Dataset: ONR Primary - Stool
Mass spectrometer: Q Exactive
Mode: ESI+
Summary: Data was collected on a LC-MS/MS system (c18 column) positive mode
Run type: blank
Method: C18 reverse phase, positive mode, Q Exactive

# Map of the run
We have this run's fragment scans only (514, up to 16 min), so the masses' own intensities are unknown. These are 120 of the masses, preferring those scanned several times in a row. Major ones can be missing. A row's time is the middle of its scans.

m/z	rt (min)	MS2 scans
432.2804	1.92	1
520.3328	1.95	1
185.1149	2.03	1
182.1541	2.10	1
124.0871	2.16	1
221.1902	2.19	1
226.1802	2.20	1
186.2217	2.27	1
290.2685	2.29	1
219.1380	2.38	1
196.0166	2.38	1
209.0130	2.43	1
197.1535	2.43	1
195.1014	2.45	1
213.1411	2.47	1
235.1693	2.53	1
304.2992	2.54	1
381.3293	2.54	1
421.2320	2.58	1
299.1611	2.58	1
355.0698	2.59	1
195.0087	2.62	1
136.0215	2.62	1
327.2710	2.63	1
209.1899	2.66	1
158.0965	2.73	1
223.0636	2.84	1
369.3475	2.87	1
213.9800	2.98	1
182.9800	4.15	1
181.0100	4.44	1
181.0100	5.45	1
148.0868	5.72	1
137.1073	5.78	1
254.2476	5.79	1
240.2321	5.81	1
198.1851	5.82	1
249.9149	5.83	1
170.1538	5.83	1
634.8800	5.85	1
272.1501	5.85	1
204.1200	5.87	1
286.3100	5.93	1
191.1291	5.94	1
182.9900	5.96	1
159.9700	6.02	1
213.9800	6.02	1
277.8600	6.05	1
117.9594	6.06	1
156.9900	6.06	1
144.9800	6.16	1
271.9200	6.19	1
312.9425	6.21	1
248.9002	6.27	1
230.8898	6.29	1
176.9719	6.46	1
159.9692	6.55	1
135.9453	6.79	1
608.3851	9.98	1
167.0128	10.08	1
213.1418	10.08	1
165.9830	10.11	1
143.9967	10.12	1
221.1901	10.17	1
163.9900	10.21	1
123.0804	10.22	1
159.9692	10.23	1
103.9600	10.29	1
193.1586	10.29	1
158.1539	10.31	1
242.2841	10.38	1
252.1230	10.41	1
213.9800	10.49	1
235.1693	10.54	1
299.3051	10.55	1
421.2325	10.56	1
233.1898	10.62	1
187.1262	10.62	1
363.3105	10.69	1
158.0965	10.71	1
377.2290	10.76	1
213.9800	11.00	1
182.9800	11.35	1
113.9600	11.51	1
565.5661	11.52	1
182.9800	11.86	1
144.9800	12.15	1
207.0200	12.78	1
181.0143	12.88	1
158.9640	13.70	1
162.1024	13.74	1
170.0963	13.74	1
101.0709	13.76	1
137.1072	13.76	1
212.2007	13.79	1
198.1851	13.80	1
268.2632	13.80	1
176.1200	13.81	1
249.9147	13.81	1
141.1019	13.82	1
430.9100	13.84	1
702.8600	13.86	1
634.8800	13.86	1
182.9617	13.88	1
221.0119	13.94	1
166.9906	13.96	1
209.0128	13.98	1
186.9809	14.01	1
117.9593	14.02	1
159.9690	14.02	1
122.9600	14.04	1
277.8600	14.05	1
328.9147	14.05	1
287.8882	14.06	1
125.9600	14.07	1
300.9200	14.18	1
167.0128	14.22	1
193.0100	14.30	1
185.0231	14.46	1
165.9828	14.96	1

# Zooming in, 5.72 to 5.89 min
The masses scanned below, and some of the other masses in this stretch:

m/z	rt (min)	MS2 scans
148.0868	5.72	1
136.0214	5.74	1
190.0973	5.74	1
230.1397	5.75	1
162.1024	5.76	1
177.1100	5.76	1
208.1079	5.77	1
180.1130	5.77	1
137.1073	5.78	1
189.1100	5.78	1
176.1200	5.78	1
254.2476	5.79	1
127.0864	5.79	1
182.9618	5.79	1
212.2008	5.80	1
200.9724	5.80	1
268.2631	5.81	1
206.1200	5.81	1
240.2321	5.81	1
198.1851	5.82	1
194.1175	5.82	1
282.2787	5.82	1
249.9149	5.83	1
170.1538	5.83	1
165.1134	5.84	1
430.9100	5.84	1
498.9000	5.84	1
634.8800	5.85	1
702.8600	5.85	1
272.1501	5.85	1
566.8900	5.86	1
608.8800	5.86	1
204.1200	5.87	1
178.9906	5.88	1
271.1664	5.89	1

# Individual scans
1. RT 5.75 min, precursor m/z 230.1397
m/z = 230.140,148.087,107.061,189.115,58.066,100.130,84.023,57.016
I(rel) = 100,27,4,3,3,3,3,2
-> C12H16N5+; most likely C12H15N5 as [M+H]+. No structure assigned. Estimated probability 0.90.
Candidates for C12H15N5 [M+H]+, with the chance of each: 0.20 Cc1cc(Nc2cc(C)nc(C)n2)nc(C)n1 | 0.80 other
Annotated peaks: 58.066: C3H8N+ (loss of C9H8N4) | 107.061: C6H7N2+ (loss of C6H9N3) | 148.087: C8H10N3+ (loss of C4H6N2) | 230.140: precursor

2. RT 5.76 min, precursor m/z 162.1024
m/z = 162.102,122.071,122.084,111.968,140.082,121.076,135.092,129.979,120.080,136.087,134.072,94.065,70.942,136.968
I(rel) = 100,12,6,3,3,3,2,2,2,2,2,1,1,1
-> Composition C9H12N3+; not identified further. Estimated probability 1.00.
Annotated peaks: 94.065: C6H8N+ (loss of C3H4N2) | 120.080: C8H10N+ (loss of CH2N2) | 121.076: C7H9N2+ (loss of C2H3N) | 122.071: C6H8N3+ (loss of C3H4) | 122.084: C7H10N2+• | 134.072: C7H8N3+ (loss of C2H4) | 135.092: C8H11N2+ (loss of HCN) | 136.087: C7H10N3+ (loss of C2H2) | 162.102: precursor

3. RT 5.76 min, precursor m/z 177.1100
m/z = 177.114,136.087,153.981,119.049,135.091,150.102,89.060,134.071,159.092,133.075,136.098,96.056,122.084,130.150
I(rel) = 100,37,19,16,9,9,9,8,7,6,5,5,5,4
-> No confident match or formula.

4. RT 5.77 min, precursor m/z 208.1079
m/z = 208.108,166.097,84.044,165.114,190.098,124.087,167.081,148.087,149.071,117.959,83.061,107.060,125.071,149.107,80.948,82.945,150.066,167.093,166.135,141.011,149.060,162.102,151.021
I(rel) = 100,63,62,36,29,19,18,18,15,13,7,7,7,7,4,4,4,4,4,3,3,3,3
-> C10H14N3O2+; most likely C10H13N3O2 as [M+H]+. No structure assigned. Estimated probability 0.86.
Candidates for C10H13N3O2 [M+H]+, with the chance of each: 0.15 N-(3-acetamido-5-aminophenyl)acetamide, CC(=O)Nc1cc(N)cc(NC(C)=O)c1 | 0.07 N-(4-acetamido-3-aminophenyl)acetamide, CC(=O)Nc1ccc(NC(C)=O)c(N)c1 | 0.04 N-(5-acetyl-2,6-dimethylpyrimidin-4-yl)acetamide, CC(=O)Nc1nc(C)nc(C)c1C(C)=O | 0.03 N-(3-acetamido-4-aminophenyl)acetamide, CC(=O)Nc1ccc(N)c(NC(C)=O)c1 | 0.71 other
Annotated peaks: 83.061: C4H7N2+ (loss of C6H7NO2) | 84.044: C4H6NO+ (loss of C6H8N2O) | 107.060: C6H7N2+ (loss of C4H7NO2) | 124.087: C6H10N3+ (loss of C4H4O2) | 125.071: C6H9N2O+ (loss of C4H5NO) | 148.087: C8H10N3+ (loss of C2H4O2) | 149.060: C9H9O2+ (loss of CH5N3) | 149.071: C8H9N2O+ (loss of C2H5NO) | 149.107: C9H13N2+ (loss of CHNO2) | 150.066: C7H8N3O+ (loss of C3H6O) | 162.102: C9H12N3+ (loss of CH2O2) | 166.097: C8H12N3O+ (loss of C2H2O) | 167.081: C8H11N2O2+ (loss of C2H3N) | 190.098: C10H12N3O+ (loss of H2O) | 208.108: precursor

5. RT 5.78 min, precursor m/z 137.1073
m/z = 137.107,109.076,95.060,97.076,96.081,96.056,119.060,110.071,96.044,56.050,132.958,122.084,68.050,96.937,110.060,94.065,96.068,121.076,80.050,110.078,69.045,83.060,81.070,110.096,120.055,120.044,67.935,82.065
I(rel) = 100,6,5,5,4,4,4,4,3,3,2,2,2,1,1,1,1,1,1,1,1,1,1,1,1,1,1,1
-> Composition C8H13N2+; not identified further. Estimated probability 0.98.
Annotated peaks: 56.050: C3H6N+ (loss of C5H7N) | 68.050: C4H6N+ (loss of C4H7N) | 69.045: C3H5N2+ (loss of C5H8) | 80.050: C5H6N+ (loss of C3H7N) | 81.070: C6H9+ (loss of C2H4N2) | 82.065: C5H8N+ (loss of C3H5N) | 83.060: C4H7N2+ (loss of C4H6) | 94.065: C6H8N+ (loss of C2H5N) | 95.060: C5H7N2+ (loss of C3H6) | 96.081: C6H10N+ (loss of C2H3N) | 97.076: C5H9N2+ (loss of C3H4) | 109.076: C6H9N2+ (loss of C2H4) | 110.096: C7H12N+ (loss of HCN) | 121.076: C7H9N2+ (loss of CH4) | 122.084: C7H10N2+• | 137.107: precursor

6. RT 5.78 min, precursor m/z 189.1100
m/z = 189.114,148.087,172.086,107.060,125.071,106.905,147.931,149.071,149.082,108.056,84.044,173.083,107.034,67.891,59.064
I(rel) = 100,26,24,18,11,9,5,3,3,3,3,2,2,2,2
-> No confident match or formula.

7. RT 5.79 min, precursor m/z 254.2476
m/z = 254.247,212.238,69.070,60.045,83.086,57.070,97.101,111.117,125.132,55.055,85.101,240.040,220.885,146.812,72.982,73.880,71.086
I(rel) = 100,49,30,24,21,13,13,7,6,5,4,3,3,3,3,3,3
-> Composition C16H32NO+; not identified further. Estimated probability 1.00.
Annotated peaks: 55.055: C4H7+ (loss of C12H25NO) | 57.070: C4H9+ (loss of C12H23NO) | 60.045: C2H6NO+ (loss of C14H26) | 69.070: C5H9+ (loss of C11H23NO) | 71.086: C5H11+ (loss of C11H21NO) | 83.086: C6H11+ (loss of C10H21NO) | 85.101: C6H13+ (loss of C10H19NO) | 97.101: C7H13+ (loss of C9H19NO) | 111.117: C8H15+ (loss of C8H17NO) | 125.132: C9H17+ (loss of C7H15NO) | 212.238: C14H30N+ (loss of C2H2O) | 254.247: precursor

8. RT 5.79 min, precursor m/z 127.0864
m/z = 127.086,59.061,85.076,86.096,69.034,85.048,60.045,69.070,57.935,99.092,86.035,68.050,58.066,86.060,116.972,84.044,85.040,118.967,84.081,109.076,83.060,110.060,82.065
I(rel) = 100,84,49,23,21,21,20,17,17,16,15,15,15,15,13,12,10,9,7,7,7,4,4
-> C6H11N2O+; most likely C6H10N2O as [M+H]+. No structure assigned. Estimated probability 0.90.
Candidates for C6H10N2O [M+H]+, with the chance of each: 0.26 2,4-dimethyl-4,5-dihydro-1H-pyrimidin-6-one, CC1=NC(C)CC(=O)N1 | 0.06 2-methyl-1,4,5,6-tetrahydro-1,3-diazepin-7-one, CC1=NCCCC(=O)N1 | 0.68 other
Annotated peaks: 58.066: C3H8N+ (loss of C3H3NO) | 59.061: C2H7N2+ (loss of C4H4O) | 60.045: C2H6NO+ (loss of C4H5N) | 68.050: C4H6N+ (loss of C2H5NO) | 69.034: C4H5O+ (loss of C2H6N2) | 69.070: C5H9+ (loss of CH2N2O) | 82.065: C5H8N+ (loss of CH3NO) | 83.060: C4H7N2+ (loss of C2H4O) | 84.044: C4H6NO+ (loss of C2H5N) | 84.081: C5H10N+ (loss of HNCO) | 85.040: C3H5N2O+ (loss of C3H6) | 85.076: C4H9N2+ (loss of C2H2O) | 86.060: C4H8NO+ (loss of C2H3N) | 99.092: C5H11N2+ (loss of CO) | 109.076: C6H9N2+ (loss of H2O) | 110.060: C6H8NO+ (loss of NH3) | 127.086: precursor

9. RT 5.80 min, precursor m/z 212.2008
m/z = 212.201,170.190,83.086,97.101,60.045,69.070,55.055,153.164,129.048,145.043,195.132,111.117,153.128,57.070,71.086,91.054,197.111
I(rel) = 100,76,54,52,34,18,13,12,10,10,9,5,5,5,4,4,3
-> Composition C13H26NO+; not identified further. Estimated probability 1.00.
Annotated peaks: 55.055: C4H7+ (loss of C9H19NO) | 57.070: C4H9+ (loss of C9H17NO) | 60.045: C2H6NO+ (loss of C11H20) | 69.070: C5H9+ (loss of C8H17NO) | 71.086: C5H11+ (loss of C8H15NO) | 83.086: C6H11+ (loss of C7H15NO) | 91.054: C7H7+ | 97.101: C7H13+ (loss of C6H13NO) | 111.117: C8H15+ (loss of C5H11NO) | 153.128: C10H17O+ (loss of C3H9N) | 153.164: C11H21+ (loss of C2H5NO) | 170.190: C11H24N+ (loss of C2H2O) | 212.201: precursor

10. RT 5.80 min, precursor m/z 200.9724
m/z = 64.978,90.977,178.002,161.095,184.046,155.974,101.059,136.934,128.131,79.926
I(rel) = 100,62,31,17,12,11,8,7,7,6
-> Likely inorganic or metal-containing ion. Estimated probability 0.80.

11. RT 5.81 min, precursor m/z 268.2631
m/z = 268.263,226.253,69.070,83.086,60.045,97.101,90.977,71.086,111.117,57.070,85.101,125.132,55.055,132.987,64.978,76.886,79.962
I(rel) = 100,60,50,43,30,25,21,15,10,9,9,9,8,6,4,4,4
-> Best ion formula, uncertain: C17H34NO+. Estimated probability 0.88.
Annotated peaks: 55.055: C4H7+ | 57.070: C4H9+ | 60.045: C2H6NO+ | 69.070: C5H9+ (loss of C12H25NO) | 71.086: C5H11+ (loss of C12H23NO) | 83.086: C6H11+ (loss of C11H23NO) | 85.101: C6H13+ (loss of C11H21NO) | 97.101: C7H13+ (loss of C10H21NO) | 111.117: C8H15+ (loss of C9H19NO) | 125.132: C9H17+ (loss of C8H17NO) | 226.253: C15H32N+ (loss of C2H2O) | 268.263: precursor

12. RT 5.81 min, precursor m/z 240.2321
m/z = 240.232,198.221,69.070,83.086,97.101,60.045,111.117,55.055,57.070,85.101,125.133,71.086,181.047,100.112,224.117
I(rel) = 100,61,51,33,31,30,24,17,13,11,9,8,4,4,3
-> Composition C15H30NO+; not identified further. Estimated probability 1.00.
Annotated peaks: 55.055: C4H7+ (loss of C11H23NO) | 57.070: C4H9+ (loss of C11H21NO) | 60.045: C2H6NO+ (loss of C13H24) | 69.070: C5H9+ (loss of C10H21NO) | 71.086: C5H11+ (loss of C10H19NO) | 83.086: C6H11+ (loss of C9H19NO) | 85.101: C6H13+ (loss of C9H17NO) | 97.101: C7H13+ (loss of C8H17NO) | 100.112: C6H14N+ (loss of C9H16O) | 111.117: C8H15+ (loss of C7H15NO) | 125.133: C9H17+ (loss of C6H13NO) | 198.221: C13H28N+ (loss of C2H2O) | 240.232: precursor

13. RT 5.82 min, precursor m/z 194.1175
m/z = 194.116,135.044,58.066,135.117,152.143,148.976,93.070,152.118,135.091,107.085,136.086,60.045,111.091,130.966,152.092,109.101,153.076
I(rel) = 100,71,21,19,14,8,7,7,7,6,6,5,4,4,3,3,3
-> Composition C11H16NO2+; not identified further. Estimated probability 1.00.
Candidates for C11H16NO2 [M]+, with the chance of each: 0.21 (4-carboxyphenyl)methyl-trimethylazanium, C[N+](C)(C)Cc1ccc(C(=O)O)cc1 | 0.79 other
Annotated peaks: 58.066: C3H8N+ (loss of C8H8O2) | 60.045: C2H6NO+ (loss of C9H10O) | 93.070: C7H9+ (loss of C4H7NO2) | 107.085: C8H11+ (loss of C3H5NO2) | 109.101: C8H13+ (loss of C3H3NO2) | 135.044: C8H7O2+ (loss of C3H9N) | 135.117: C10H15+ (loss of CHNO2) | 194.116: precursor

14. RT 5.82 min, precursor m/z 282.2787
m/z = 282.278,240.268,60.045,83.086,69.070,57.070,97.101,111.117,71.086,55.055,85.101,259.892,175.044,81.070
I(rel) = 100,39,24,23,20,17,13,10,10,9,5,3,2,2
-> Composition C18H36NO+; not identified further. Estimated probability 1.00.
Candidates, with the chance of each: 0.27 N-[(E)-hexadec-2-enyl]acetamide, CCCCCCCCCCCCCC=CCNC(C)=O as [M+H]+ | 0.08 N-[(2S,3R)-3-hydroxyhexadecan-2-yl]acetamide, CCCCCCCCCCCCCC(O)C(C)NC(C)=O as [M+H-H2O]+ | 0.65 other
Annotated peaks: 55.055: C4H7+ | 57.070: C4H9+ | 60.045: C2H6NO+ | 69.070: C5H9+ | 71.086: C5H11+ | 81.070: C6H9+ | 83.086: C6H11+ (loss of C12H25NO) | 85.101: C6H13+ (loss of C12H23NO) | 97.101: C7H13+ (loss of C11H23NO) | 111.117: C8H15+ (loss of C10H21NO) | 240.268: C16H34N+ (loss of C2H2O) | 282.278: precursor

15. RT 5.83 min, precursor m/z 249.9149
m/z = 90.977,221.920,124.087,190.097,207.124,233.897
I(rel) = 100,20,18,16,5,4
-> Likely inorganic or metal-containing ion. A better scan would help confirm this. Estimated probability 0.78.

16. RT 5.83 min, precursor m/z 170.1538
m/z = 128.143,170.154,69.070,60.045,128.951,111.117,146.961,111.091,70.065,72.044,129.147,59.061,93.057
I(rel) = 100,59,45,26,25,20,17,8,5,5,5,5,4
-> Composition C10H20NO+; not identified further. Estimated probability 1.00.
Annotated peaks: 60.045: C2H6NO+ (loss of C8H14) | 69.070: C5H9+ (loss of C5H11NO) | 70.065: C4H8N+ (loss of C6H12O) | 72.044: C3H6NO+ (loss of C7H14) | 111.117: C8H15+ (loss of C2H5NO) | 128.143: C8H18N+ (loss of C2H2O) | 170.154: precursor

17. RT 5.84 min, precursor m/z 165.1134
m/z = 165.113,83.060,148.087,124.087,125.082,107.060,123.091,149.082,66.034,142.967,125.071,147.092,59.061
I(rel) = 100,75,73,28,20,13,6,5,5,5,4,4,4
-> Composition C8H13N4+; not identified further. Estimated probability 1.00.
Annotated peaks: 59.061: C2H7N2+ (loss of C6H6N2) | 66.034: C4H4N+ (loss of C4H9N3) | 83.060: C4H7N2+ (loss of C4H6N2) | 107.060: C6H7N2+ (loss of C2H6N2) | 123.091: C7H11N2+ (loss of CH2N2) | 124.087: C6H10N3+ (loss of C2H3N) | 125.082: C5H9N4+ (loss of C3H4) | 148.087: C8H10N3+ (loss of NH3) | 149.082: C7H9N4+ (loss of CH4) | 165.113: precursor

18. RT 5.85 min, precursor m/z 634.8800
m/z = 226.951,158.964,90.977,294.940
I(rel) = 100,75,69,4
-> Likely salt cluster ion. Estimated probability 0.80.

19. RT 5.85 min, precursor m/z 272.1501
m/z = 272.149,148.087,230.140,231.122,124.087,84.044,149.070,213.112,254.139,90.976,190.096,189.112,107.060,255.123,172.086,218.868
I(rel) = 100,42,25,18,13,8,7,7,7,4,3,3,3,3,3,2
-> Mass differences fit H2O to 254.139, C2H2O to 230.140.

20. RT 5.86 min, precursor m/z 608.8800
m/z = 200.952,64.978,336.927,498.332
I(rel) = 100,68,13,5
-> Likely inorganic or metal-containing ion. Estimated probability 0.80.

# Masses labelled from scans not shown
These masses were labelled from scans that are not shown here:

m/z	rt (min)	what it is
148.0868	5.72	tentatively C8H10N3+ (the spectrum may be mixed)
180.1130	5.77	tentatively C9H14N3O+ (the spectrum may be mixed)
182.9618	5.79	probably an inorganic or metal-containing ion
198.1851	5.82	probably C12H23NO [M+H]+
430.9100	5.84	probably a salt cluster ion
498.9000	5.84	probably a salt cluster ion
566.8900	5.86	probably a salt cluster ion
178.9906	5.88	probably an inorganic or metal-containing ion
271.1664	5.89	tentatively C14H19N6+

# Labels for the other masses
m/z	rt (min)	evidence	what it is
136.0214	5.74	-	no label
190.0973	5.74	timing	probably [M+H-H2O]+ of the molecule that gives 208.1079 (C10H13N3O2)
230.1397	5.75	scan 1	probably C12H15N5 [M+H]+
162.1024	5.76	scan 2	C9H12N3+
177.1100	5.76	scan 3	no label
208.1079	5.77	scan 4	probably C10H13N3O2 [M+H]+
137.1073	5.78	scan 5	C8H13N2+
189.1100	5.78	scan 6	no label
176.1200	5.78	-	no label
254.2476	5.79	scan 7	C16H32NO+
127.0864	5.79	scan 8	probably C6H10N2O [M+H]+
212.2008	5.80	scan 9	C13H26NO+
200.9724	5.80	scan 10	probably an inorganic or metal-containing ion
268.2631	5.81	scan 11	tentatively C17H34NO+
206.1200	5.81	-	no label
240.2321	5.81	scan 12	C15H30NO+
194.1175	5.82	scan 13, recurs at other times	C11H16NO2+ (perhaps background, or a peak's tail)
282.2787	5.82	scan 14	C18H36NO+
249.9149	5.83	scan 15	probably an inorganic or metal-containing ion
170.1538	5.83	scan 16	C10H20NO+
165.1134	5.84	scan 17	C8H13N4+
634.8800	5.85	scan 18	probably a salt cluster ion
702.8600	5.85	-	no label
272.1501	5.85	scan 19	no label
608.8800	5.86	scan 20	probably an inorganic or metal-containing ion
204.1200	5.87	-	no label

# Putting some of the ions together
- At 5.77 min, 2 masses probably come from one molecule, C10H13N3O2: 208.1079 [M+H]+ and 190.0973 [M+H-H2O]+.